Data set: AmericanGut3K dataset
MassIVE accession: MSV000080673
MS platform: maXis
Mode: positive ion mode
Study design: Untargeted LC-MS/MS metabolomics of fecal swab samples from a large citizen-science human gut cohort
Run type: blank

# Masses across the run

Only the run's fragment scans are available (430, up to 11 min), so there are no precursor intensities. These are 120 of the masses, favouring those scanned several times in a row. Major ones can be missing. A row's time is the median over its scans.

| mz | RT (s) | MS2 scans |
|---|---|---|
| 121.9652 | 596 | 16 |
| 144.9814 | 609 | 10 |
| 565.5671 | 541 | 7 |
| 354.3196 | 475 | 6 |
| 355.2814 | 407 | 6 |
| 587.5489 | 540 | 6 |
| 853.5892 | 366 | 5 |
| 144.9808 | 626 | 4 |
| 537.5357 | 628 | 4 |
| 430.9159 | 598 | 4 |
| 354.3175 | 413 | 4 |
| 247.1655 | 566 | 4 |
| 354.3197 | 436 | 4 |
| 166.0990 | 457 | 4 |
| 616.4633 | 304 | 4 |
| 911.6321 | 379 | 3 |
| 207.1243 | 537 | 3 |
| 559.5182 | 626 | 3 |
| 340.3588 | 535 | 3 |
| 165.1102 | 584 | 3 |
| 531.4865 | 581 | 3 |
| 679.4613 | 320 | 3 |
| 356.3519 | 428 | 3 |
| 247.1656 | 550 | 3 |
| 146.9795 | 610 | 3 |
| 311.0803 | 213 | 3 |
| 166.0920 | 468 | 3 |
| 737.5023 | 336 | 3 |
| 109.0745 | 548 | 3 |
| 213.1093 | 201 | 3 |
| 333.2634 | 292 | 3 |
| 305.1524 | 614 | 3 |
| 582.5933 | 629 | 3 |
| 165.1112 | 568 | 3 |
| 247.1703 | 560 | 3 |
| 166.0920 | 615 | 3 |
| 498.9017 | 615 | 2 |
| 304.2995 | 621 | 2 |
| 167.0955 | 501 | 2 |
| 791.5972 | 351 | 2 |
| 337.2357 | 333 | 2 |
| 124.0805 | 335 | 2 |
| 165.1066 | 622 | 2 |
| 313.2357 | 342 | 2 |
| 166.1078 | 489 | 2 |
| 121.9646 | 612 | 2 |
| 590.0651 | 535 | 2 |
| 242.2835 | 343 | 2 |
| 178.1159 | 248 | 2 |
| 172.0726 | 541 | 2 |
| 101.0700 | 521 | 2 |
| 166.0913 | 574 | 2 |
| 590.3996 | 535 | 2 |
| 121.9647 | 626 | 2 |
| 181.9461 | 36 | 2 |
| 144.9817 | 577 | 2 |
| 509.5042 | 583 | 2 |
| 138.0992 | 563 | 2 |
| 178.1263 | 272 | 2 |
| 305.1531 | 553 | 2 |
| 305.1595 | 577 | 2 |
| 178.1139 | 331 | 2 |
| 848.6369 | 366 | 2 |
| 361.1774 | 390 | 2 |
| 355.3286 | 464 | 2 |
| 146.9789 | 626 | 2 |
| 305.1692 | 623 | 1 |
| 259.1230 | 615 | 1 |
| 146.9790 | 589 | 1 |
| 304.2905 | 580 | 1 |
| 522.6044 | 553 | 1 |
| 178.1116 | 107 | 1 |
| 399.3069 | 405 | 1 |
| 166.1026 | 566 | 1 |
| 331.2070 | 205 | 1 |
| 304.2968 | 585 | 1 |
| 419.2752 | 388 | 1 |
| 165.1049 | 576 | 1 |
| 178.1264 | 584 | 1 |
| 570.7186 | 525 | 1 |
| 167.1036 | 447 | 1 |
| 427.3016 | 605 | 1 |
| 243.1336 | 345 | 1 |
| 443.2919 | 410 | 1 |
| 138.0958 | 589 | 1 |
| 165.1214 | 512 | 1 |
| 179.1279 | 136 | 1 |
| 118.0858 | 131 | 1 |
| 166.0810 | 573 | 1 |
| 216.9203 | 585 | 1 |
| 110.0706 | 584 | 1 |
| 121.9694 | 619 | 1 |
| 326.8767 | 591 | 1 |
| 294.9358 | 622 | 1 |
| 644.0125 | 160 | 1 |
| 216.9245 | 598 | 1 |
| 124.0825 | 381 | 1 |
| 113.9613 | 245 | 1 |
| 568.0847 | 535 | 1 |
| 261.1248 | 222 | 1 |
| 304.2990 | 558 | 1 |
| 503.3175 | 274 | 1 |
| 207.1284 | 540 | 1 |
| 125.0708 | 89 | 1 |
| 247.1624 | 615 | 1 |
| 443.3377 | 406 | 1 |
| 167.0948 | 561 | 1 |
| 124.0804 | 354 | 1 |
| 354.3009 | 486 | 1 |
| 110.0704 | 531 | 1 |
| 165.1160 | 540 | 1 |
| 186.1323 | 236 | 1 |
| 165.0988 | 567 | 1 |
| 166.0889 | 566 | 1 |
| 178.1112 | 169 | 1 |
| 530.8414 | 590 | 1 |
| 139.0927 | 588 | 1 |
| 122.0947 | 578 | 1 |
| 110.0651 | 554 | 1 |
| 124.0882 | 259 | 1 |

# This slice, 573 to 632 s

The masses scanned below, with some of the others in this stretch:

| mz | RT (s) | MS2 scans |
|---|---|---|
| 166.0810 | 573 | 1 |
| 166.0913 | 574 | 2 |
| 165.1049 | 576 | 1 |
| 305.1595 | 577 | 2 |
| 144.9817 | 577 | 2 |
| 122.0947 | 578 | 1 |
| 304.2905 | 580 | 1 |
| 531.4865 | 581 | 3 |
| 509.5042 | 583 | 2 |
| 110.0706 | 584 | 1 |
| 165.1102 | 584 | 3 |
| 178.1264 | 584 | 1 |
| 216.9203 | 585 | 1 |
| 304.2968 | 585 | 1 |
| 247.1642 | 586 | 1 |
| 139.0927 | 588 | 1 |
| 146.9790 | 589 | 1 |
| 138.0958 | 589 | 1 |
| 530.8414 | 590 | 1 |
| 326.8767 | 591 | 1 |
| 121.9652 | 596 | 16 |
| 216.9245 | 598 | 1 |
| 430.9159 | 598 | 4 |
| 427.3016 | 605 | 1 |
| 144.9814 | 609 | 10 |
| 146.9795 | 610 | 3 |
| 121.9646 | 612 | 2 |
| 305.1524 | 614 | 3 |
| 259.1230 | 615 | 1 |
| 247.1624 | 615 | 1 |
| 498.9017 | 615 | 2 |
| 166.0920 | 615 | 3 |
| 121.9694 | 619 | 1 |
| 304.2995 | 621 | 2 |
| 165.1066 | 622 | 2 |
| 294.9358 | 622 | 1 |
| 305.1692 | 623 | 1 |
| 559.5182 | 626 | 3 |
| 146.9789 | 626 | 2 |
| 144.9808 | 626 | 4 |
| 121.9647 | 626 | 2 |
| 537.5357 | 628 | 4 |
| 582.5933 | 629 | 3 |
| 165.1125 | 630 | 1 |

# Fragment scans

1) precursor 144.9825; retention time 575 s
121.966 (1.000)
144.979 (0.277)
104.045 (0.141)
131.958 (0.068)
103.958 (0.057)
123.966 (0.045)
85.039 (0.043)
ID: Reads as inorganic or metal-containing ion.

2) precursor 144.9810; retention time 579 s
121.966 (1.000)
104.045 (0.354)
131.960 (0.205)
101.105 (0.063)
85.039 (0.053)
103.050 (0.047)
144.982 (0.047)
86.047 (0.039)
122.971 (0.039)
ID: Tentative composition C2H7ClO3P+. A better scan would help confirm this. Much of the strong signal is not assigned to this ion.

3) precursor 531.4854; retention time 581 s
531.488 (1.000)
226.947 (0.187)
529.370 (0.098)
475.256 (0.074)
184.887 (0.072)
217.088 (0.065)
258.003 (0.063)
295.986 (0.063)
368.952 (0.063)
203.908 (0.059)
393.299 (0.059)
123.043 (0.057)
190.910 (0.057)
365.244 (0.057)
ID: Ion formula C32H64N2NaO2+; adduct and structure open. Another ion of the same compound would help confirm this.

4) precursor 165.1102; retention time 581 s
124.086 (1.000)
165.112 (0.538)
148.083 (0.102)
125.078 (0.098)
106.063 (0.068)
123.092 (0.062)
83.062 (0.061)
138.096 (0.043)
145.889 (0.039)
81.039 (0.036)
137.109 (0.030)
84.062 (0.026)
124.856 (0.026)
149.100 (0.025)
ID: Tentative composition C6H14N4Na+. This spectrum alone may not be enough to confirm it.

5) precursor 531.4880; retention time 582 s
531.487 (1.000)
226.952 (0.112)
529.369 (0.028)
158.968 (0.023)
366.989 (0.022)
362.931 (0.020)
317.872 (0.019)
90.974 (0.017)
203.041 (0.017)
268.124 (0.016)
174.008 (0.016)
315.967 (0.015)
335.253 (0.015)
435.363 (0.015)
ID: Tentative composition C32H64N2NaO2+. Another ion of the same compound would help confirm this.

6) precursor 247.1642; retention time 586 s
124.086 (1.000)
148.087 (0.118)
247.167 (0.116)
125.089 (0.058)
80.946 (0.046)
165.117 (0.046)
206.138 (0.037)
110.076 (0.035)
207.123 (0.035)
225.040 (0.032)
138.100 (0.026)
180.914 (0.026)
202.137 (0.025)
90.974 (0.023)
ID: Tentative composition C11H23N2O4+. A better scan would help confirm this. Much of the strong signal is not assigned to this ion.

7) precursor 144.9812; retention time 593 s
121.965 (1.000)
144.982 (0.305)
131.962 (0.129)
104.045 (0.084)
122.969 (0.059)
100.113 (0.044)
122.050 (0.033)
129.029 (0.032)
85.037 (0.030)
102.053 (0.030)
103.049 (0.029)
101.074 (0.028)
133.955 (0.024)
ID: Reads as inorganic or metal-containing ion.

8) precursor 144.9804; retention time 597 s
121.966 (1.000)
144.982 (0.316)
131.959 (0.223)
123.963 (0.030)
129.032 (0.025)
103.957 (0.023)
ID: Reads as inorganic or metal-containing ion.

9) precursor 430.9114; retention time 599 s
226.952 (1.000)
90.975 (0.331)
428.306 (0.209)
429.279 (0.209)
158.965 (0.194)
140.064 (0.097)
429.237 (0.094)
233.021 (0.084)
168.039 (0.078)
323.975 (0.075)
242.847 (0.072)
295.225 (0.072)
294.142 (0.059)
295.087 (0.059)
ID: Reads as salt cluster ion. A better scan would help confirm this.

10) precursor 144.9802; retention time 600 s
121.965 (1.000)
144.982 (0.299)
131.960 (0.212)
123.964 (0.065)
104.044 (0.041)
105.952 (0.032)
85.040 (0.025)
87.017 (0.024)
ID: Reads as inorganic or metal-containing ion.

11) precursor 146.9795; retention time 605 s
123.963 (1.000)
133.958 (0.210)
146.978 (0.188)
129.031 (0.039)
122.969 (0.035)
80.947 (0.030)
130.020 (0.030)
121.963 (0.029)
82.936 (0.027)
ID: Reads as inorganic or metal-containing ion.

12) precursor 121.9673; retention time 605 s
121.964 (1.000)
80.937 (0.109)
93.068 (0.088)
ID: Reads as inorganic or metal-containing ion. A better scan would help confirm this.

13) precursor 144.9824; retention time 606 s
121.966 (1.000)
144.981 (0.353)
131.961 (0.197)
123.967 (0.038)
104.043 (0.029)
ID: Reads as inorganic or metal-containing ion.

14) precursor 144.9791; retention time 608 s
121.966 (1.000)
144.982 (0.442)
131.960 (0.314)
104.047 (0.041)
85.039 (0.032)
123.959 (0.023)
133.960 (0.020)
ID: Reads as inorganic or metal-containing ion.

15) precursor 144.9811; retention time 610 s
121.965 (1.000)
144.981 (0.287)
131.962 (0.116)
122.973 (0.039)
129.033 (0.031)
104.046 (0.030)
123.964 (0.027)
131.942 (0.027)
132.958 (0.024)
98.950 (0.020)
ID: Reads as inorganic or metal-containing ion.

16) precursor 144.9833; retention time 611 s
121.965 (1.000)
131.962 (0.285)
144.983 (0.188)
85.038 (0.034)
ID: Tentative composition C5H2N2NaS+. A better scan would help confirm this. Much of the strong signal is not assigned to this ion.

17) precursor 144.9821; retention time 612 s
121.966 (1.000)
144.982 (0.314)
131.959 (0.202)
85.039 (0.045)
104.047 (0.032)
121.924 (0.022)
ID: Reads as inorganic or metal-containing ion.

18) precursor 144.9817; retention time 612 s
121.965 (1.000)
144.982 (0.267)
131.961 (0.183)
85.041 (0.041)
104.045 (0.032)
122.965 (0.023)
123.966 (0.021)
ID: Reads as inorganic or metal-containing ion.

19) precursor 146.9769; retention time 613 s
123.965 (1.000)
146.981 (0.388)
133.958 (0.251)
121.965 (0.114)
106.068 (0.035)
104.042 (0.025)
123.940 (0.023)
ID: Reads as inorganic or metal-containing ion.

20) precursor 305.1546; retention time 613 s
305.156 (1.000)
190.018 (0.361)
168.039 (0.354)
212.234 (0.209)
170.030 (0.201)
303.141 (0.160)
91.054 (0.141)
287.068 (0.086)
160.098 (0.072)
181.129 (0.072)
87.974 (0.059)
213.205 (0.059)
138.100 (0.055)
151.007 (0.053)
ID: Fragments with one fitting formula: 91.054 C7H7+. Possible markers: 91.054 (benzyl or tropylium).

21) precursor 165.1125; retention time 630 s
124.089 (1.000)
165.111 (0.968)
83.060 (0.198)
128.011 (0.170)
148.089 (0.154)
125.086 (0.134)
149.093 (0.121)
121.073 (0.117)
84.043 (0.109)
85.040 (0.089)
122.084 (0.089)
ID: Fragments with one fitting formula: 83.060 C4H7N2+.

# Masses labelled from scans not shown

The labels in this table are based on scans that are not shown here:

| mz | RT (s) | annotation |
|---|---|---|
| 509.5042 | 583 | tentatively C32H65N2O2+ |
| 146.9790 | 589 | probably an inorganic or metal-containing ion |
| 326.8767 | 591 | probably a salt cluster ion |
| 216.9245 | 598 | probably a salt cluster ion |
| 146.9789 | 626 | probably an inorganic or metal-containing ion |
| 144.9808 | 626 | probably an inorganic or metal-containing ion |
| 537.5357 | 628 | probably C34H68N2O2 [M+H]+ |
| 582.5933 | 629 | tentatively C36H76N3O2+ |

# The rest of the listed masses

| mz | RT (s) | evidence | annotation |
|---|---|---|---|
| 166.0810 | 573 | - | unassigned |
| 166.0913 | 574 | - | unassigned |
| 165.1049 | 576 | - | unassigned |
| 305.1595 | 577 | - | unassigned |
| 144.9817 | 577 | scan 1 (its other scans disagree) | probably an inorganic or metal-containing ion |
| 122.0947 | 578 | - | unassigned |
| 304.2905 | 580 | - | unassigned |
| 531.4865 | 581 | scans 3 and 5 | probably C32H64N2NaO2+ |
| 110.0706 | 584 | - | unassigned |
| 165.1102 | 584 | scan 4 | tentatively C6H14N4Na+ |
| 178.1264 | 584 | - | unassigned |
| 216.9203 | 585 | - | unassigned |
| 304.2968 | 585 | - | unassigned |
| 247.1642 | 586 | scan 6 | tentatively C11H23N2O4+ (the spectrum may be mixed) |
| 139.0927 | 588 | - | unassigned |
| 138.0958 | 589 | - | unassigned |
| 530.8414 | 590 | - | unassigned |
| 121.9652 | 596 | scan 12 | probably an inorganic or metal-containing ion |
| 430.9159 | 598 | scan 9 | probably a salt cluster ion |
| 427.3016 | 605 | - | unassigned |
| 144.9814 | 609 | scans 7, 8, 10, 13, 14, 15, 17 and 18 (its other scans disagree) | probably an inorganic or metal-containing ion |
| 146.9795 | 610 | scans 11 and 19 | probably an inorganic or metal-containing ion |
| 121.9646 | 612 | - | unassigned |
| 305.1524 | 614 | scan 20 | unassigned |
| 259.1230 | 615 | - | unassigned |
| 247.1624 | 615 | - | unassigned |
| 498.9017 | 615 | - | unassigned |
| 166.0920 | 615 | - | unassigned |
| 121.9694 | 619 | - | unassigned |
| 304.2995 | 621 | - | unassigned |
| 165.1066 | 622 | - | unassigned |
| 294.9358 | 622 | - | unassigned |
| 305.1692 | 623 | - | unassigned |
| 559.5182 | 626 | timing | probably [M+Na]+ of the molecule that gives 537.5357 (C34H68N2O2) |
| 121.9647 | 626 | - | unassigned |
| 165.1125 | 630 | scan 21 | unassigned |

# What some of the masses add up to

- At 628 s, 2 masses probably come from one molecule, C34H68N2O2: 537.5357 [M+H]+ and 559.5182 [M+Na]+.